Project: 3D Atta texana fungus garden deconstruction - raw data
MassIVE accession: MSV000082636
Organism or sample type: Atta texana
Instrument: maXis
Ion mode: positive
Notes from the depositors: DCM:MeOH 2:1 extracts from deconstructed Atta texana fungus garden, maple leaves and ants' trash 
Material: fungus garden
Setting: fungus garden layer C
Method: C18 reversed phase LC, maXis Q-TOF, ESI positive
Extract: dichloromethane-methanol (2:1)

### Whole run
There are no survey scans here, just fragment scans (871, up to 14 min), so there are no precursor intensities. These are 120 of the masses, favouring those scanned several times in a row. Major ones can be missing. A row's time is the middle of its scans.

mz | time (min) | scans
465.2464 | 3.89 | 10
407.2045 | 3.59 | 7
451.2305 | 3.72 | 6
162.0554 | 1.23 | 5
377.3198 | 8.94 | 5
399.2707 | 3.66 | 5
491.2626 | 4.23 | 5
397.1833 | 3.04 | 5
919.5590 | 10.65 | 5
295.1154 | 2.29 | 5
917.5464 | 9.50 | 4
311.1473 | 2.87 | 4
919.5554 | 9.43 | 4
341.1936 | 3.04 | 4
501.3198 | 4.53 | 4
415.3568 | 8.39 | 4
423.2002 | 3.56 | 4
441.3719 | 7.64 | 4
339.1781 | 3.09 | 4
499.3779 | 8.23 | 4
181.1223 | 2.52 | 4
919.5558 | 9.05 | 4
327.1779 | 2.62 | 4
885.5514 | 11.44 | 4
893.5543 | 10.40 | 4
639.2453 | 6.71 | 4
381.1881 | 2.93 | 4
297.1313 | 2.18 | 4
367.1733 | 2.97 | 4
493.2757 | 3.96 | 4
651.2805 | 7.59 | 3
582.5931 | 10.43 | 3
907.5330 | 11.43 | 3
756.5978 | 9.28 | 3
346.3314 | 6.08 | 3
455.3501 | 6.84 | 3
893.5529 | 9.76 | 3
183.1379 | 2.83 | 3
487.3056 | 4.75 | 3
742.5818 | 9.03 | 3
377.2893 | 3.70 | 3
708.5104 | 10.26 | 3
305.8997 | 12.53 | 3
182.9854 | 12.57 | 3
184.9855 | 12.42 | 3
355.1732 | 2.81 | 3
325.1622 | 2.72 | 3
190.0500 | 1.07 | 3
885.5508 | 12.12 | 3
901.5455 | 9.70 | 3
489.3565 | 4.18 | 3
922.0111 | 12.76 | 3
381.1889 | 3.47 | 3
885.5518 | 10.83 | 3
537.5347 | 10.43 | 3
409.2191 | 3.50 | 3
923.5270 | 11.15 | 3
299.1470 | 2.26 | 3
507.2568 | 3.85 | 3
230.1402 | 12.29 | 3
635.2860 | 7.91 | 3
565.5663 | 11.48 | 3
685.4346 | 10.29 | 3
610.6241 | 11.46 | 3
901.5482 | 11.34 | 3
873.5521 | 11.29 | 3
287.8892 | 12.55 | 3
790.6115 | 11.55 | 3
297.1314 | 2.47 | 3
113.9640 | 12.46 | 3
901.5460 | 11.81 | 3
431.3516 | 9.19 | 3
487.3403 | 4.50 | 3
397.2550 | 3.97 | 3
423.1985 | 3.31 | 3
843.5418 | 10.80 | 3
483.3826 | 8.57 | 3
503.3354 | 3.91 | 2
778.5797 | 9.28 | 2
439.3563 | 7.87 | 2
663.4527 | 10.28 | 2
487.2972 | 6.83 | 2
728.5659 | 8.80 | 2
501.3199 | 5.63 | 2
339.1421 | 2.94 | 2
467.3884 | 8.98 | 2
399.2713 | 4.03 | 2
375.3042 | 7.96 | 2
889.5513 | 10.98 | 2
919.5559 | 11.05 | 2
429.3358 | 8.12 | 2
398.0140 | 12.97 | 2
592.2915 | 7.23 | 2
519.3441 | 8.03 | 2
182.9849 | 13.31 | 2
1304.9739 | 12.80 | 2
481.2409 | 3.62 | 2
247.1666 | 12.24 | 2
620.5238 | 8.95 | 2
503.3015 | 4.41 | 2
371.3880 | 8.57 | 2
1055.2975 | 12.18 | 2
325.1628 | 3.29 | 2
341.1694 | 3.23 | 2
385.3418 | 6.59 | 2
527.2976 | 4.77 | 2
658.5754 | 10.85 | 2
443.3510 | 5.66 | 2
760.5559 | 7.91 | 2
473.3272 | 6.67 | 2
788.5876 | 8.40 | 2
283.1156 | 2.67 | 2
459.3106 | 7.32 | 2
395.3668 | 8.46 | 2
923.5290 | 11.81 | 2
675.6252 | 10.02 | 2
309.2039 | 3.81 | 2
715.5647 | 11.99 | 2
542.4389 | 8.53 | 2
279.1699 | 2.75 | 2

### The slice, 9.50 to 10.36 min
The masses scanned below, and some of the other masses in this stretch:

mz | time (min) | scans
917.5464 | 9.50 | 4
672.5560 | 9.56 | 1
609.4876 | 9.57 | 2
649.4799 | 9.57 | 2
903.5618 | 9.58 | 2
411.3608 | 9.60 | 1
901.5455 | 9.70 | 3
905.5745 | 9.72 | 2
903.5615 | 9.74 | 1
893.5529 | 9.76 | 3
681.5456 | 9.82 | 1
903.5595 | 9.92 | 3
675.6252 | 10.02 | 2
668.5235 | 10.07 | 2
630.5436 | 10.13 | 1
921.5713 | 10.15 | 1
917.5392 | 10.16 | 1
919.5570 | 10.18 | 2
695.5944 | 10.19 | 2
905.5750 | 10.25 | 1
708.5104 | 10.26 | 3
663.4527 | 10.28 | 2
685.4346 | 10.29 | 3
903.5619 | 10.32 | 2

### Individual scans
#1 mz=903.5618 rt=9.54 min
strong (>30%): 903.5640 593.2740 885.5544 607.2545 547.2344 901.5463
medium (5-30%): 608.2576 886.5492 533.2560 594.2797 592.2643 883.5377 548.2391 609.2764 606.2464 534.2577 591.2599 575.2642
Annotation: C55H75N4O7+; most likely C55H74N4O7 as [M+H]+. No structure assigned. Estimated probability 0.80.
Peaks: 533.2560 C33H33N4O3+; 547.2344 C33H31N4O4+; 575.2642 C35H35N4O4+; 591.2599 C35H35N4O5+; 593.2740 C35H37N4O5+; 606.2464 C37H36NO7+; 607.2545 C35H35N4O6+; 885.5544 C55H73N4O6+ (H2O lost); 903.5640 C55H75N4O7+ (precursor)

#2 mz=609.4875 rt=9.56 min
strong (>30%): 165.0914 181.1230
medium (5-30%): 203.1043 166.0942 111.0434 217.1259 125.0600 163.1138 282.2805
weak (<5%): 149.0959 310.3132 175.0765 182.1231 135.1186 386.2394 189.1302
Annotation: Tentative composition C40H65O4+. This scan alone may not settle the call. Estimated probability 0.80.
Peaks: 111.0434 C6H7O2+; 125.0600 C7H9O2+; 149.0959 C10H13O+; 165.0914 C10H13O2+; 181.1230 C11H17O2+

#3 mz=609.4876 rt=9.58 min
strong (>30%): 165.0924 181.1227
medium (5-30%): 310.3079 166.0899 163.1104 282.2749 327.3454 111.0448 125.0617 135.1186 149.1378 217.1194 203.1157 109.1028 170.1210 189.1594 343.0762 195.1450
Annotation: Tentative composition C40H65O4+. This scan alone may not settle the call.

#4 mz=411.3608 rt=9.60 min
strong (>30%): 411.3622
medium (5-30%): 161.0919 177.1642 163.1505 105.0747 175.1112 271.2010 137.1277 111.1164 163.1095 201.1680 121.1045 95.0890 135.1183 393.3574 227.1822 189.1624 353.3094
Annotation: Tentative composition C29H47O+.

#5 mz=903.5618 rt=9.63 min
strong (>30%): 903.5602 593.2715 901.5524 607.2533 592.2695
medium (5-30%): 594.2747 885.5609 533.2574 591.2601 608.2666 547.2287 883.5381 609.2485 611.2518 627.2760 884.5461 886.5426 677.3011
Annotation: C55H75N4O7+; most likely C55H74N4O7 as [M+H]+. No structure assigned.

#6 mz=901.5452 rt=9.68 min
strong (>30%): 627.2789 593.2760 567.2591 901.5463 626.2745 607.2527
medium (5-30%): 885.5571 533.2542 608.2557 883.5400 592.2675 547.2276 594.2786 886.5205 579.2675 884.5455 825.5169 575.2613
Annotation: Tentative composition C55H73N4O7+. The call may need more than this one scan. Estimated probability 0.55.
Candidates for C55H72N4O7 [M+H]+, with the chance of each: C=Cc1c(C)c2cc3nc(c4c5[nH]c(cc6nc(cc1[nH]2)C(C=O)=C6CC)c(C)c5C(=O)C4(O)C(=O)OC)C(CCC(=O)OCC=C(C)CCCC(C)CCCC(C)CCCC(C)C)C3C (28%); something else (72%)
Peaks: 567.2591 C33H35N4O5+; 575.2613 C32H37N3O7+•; 592.2675 C37H38NO6+; 593.2760 C35H37N4O5+; 607.2527 C35H35N4O6+; 627.2789 C35H39N4O7+; 883.5400 C55H71N4O6+ (H2O lost); 884.5455 C55H72N4O6+•; 886.5205 C54H70N4O7+•; 901.5463 C55H73N4O7+ (precursor)

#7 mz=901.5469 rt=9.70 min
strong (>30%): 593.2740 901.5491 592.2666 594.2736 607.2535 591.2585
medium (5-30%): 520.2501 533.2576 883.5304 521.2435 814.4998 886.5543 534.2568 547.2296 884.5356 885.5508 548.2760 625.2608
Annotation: Tentative composition C55H73N4O7+. Another ion of the same compound would help confirm this. Estimated probability 0.54.
Peaks: 521.2435 C33H33N2O4+; 533.2576 C35H35NO4+•; 534.2568 C30H36N3O6+; 547.2296 C30H33N3O7+•; 548.2760 C31H38N3O6+; 591.2585 C35H35N4O5+; 592.2666 C37H38NO6+; 593.2740 C35H37N4O5+; 607.2535 C35H35N4O6+; 814.4998 C53H68NO6+ (C2H5N3O lost); 901.5491 C55H73N4O7+ (precursor)

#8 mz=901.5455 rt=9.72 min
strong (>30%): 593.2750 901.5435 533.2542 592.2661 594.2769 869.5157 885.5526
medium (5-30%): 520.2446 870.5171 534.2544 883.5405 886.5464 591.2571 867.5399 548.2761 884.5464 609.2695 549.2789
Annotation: Tentative composition C55H73N4O7+. Another ion of the same compound would help confirm this. Estimated probability 0.66.
Peaks: 520.2446 C29H34N3O6+; 534.2544 C39H34O2+•; 548.2761 C31H38N3O6+; 549.2789 C40H37O2+; 591.2571 C35H35N4O5+; 592.2661 C37H38NO6+; 593.2750 C35H37N4O5+; 609.2695 C35H37N4O6+; 883.5405 C55H71N4O6+ (H2O lost); 884.5464 C55H72N4O6+•; 901.5435 C55H73N4O7+ (precursor)

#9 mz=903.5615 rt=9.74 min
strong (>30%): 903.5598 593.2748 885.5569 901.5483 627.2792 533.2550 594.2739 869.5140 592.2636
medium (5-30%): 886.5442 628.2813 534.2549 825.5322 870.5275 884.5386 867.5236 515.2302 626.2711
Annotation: C55H75N4O7+; most likely C55H74N4O7 as [M+H]+. No structure assigned. Estimated probability 0.90.
Peaks: 593.2748 C35H37N4O5+; 594.2739 C36H38N2O6+•; 626.2711 C35H38N4O7+•; 627.2792 C35H39N4O7+; 825.5322 C53H69N4O4+ (C2H6O3 lost); 870.5275 C54H70N4O6+•; 903.5598 C55H75N4O7+ (precursor)

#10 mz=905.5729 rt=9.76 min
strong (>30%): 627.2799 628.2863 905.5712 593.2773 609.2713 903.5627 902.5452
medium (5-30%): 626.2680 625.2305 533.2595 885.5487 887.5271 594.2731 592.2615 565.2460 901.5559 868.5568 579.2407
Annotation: C55H75N4O7+; most likely C55H74N4O7 as [M+H]+. No structure assigned. What was isolated is the M+2 isotope of that ion. Estimated probability 0.75.

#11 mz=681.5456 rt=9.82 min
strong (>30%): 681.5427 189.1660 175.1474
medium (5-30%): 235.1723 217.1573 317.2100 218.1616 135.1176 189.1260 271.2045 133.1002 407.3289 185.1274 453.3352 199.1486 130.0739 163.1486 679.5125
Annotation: Ion formula C44H73O5+; adduct and structure open. This scan alone may not settle the call.

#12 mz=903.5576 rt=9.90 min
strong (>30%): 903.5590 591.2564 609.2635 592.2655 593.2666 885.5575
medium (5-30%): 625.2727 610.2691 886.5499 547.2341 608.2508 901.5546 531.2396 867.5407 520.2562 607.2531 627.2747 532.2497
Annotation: Ion formula C55H75N4O7+; adduct and structure open. This scan alone may not settle the call.

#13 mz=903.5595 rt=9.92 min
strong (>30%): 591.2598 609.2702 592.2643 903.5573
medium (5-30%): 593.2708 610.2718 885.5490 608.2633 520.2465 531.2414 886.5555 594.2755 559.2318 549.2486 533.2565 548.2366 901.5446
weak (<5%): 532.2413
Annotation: C55H75N4O7+; most likely C55H74N4O7 as [M+H]+. No structure assigned. Estimated probability 0.87. Likely class: Tetrapyrroles and derivatives.
Peaks: 520.2465 C34H34NO4+; 531.2414 C33H31N4O3+; 532.2413 C30H34N3O6+; 533.2565 C33H33N4O3+; 548.2366 C30H34N3O7+; 549.2486 C33H33N4O4+; 559.2318 C34H31N4O4+; 591.2598 C35H35N4O5+; 608.2633 C37H38NO7+; 609.2702 C35H37N4O6+; 885.5490 C55H73N4O6+ (H2O lost); 903.5573 C55H75N4O7+ (precursor)

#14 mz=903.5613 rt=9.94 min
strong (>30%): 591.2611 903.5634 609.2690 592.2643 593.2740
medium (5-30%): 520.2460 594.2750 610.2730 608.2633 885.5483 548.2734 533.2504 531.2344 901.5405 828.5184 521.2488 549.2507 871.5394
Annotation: C55H75N4O7+; most likely C55H74N4O7 as [M+H]+. No structure assigned. Estimated probability 0.87. Likely class: Tetrapyrroles and derivatives.
Peaks: 531.2344 C30H33N3O6+•; 533.2504 C32H37O7+; 548.2734 C31H38N3O6+; 549.2507 C33H33N4O4+; 591.2611 C35H35N4O5+; 593.2740 C35H37N4O5+; 608.2633 C37H38NO7+; 609.2690 C35H37N4O6+; 828.5184 C54H70NO6+ (CH5N3O lost); 871.5394 C54H71N4O6+ (CH4O lost); 885.5483 C55H73N4O6+ (H2O lost); 903.5634 C55H75N4O7+ (precursor)

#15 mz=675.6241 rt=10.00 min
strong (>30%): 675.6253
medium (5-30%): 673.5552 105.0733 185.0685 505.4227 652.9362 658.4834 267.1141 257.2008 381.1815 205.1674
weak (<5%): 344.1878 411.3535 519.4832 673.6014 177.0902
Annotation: Tentative composition C42H84NaO4+. Another ion of the same compound would help confirm this.

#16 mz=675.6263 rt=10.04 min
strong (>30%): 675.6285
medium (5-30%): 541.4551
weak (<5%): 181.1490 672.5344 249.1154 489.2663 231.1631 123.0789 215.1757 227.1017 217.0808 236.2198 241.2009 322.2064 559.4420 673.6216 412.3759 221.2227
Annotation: Tentative composition C42H84NaO4+. Another ion of the same compound would help confirm this.

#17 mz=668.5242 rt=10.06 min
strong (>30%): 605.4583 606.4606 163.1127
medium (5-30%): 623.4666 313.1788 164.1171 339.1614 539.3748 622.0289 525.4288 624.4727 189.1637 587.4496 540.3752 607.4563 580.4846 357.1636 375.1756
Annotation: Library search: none. No formula scored well. Neutral losses: C2H7N to 623.4666.

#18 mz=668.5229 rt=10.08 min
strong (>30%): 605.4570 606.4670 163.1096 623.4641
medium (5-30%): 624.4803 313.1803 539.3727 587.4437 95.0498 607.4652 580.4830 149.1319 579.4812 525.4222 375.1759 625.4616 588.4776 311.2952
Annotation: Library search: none. No formula scored well. Neutral losses: C2H7N to 623.4641. By mass alone: 149.1319 C11H17+, 95.0498 C6H7O+.

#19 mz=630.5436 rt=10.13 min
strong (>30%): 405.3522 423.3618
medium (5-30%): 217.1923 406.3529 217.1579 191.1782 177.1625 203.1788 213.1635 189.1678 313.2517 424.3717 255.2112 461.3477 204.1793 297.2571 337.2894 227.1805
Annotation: C40H72NO4+; most likely C40H68O4 as [M+NH4]+. No structure assigned. Some main peaks are unassigned, so the spectrum may be mixed.

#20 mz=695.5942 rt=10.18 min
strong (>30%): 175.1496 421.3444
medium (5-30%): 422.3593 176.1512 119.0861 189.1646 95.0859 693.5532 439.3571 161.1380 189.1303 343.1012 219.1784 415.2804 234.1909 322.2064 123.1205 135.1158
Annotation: Tentative composition C46H79O4+.

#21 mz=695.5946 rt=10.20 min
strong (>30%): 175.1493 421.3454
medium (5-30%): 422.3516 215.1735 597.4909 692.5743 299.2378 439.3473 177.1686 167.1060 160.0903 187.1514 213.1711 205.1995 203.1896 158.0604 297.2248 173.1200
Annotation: Tentative composition C46H79O4+. This scan alone may not settle the call.

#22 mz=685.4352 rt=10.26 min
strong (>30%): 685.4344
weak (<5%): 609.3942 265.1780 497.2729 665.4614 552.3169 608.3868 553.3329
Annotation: Tentative composition C42H63NaO4P+. Another ion of the same compound would help confirm this.

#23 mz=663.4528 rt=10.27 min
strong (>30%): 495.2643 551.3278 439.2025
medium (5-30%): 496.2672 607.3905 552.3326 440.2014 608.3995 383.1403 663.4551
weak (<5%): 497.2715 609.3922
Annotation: Putatively Tris(2,4-di-tert-butylphenyl)phosphate (C42H63O4P, [M+H]+): CC(C)(C)c1ccc(OP(=O)(Oc2ccc(C(C)(C)C)cc2C(C)(C)C)Oc2ccc(C(C)(C)C)cc2C(C)(C)C)c(C(C)(C)C)c1.
Peaks: 383.1403 C22H24O4P+; 439.2025 C26H32O4P+; 495.2643 C30H40O4P+ (C12H24 lost); 551.3278 C34H48O4P+ (C8H16 lost); 607.3905 C38H56O4P+ (C4H8 lost); 663.4551 C42H64O4P+ (precursor)

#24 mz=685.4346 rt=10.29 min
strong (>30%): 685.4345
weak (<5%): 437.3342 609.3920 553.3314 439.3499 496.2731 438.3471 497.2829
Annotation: Elutes with scan 23, and the two masses fit one molecule, C42H63O4P, as [M+H]+ there and [M+Na]+ here. [M+Na]+ of C42H63O4P, probably Tris(2,4-di-tert-butylphenyl)phosphate, CC(C)(C)c1ccc(OP(=O)(Oc2ccc(C(C)(C)C)cc2C(C)(C)C)Oc2ccc(C(C)(C)C)cc2C(C)(C)C)c(C(C)(C)C)c1. Another ion of the same compound would help confirm this. Estimated probability 0.75.
Peaks: 497.2829 C30H42O4P+ (C12H21Na lost); 685.4345 C42H63NaO4P+ (precursor)

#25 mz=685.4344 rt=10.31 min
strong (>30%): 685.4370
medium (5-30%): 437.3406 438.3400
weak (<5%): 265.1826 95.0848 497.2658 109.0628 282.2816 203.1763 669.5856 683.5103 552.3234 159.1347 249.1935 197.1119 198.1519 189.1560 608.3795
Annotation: Comes out with scan 23, and together they fit one molecule, C42H63O4P, as [M+H]+ there and [M+Na]+ here. The ion is then C42H63NaO4P+.

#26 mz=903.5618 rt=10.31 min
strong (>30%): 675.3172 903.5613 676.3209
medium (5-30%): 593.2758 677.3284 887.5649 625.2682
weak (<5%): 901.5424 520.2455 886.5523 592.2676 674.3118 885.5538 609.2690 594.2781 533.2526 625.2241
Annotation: C55H75N4O7+; most likely C55H74N4O7 as [M+H]+. No structure assigned. This scan alone may not settle the call. Estimated probability 0.77.
Candidates for C55H74N4O7 [M+H]+, with the chance of each: CCC1=C(C)C2=NC1=CC1=C(C)C3=C(O)C(O)(C(=O)OC)C(=C4NC(=CC5=NC(=C2)C(C(C)=O)=C5C)C(C)C4CCC(=O)OCC=C(C)CCCC(C)CCCC(C)CCCC(C)C)C3=N1 (5%); C=Cc1c(C)c2cc3nc(c4c5nc(cc6[nH]c(cc1[nH]2)c(C)c6CC)C(C)=C5C(=O)OC4(O)C(=O)OC)C(CCC(=O)OCC=C(C)CCCC(C)CCCC(C)CCCC(C)C)C3C (5%); something else (90%)
Peaks: 592.2676 C37H38NO6+; 593.2758 C35H37N4O5+; 625.2682 C35H37N4O7+; 674.3118 C42H44NO7+; 675.3172 C40H43N4O6+; 903.5613 C55H75N4O7+ (precursor)

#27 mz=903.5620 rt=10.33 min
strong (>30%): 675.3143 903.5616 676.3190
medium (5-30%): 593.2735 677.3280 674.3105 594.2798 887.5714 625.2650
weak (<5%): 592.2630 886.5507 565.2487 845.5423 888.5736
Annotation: C55H75N4O7+; most likely C55H74N4O7 as [M+H]+. No structure assigned. This scan alone may not settle the call. Estimated probability 0.82.
Peaks: 593.2735 C35H37N4O5+; 625.2650 C35H37N4O7+; 674.3105 C42H44NO7+; 675.3143 C40H43N4O6+; 903.5616 C55H75N4O7+ (precursor)

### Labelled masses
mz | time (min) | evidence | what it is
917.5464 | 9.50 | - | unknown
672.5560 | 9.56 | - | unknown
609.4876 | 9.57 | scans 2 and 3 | tentatively C40H65O4+
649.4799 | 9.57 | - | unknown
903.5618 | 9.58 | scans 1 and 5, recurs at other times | probably C55H74N4O7 [M+H]+ (perhaps background, or a peak's tail)
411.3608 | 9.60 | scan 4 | tentatively C29H47O+
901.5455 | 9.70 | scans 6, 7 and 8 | tentatively C55H73N4O7+
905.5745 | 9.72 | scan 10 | perhaps an isotope peak of C55H75N4O7+
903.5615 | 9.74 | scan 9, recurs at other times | probably C55H74N4O7 [M+H]+ (perhaps background, or a peak's tail)
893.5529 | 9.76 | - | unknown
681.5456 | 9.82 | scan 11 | probably C44H73O5+
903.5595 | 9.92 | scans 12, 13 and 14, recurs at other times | probably C55H74N4O7 [M+H]+ (perhaps background, or a peak's tail)
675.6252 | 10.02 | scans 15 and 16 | tentatively C42H84NaO4+
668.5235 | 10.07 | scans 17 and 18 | unknown
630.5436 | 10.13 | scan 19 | probably C40H68O4 [M+NH4]+ (the spectrum may be mixed)
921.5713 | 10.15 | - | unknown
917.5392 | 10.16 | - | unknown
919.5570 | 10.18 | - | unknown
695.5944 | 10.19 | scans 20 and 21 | tentatively C46H79O4+
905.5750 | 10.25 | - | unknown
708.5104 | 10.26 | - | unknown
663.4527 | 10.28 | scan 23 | putatively Tris(2,4-di-tert-butylphenyl)phosphate, C42H63O4P [M+H]+, usually a lab contaminant
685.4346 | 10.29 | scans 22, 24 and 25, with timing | probably [M+Na]+ of the molecule that gives 663.4527 (putatively Tris(2,4-di-tert-butylphenyl)phosphate), usually a lab contaminant
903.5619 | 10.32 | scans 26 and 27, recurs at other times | probably C55H74N4O7 [M+H]+ (perhaps background, or a peak's tail)

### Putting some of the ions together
- At 10.28 min, 2 masses probably come from one molecule, putatively Tris(2,4-di-tert-butylphenyl)phosphate (C42H63O4P), usually a lab contaminant: 663.4527 [M+H]+ and 685.4346 [M+Na]+.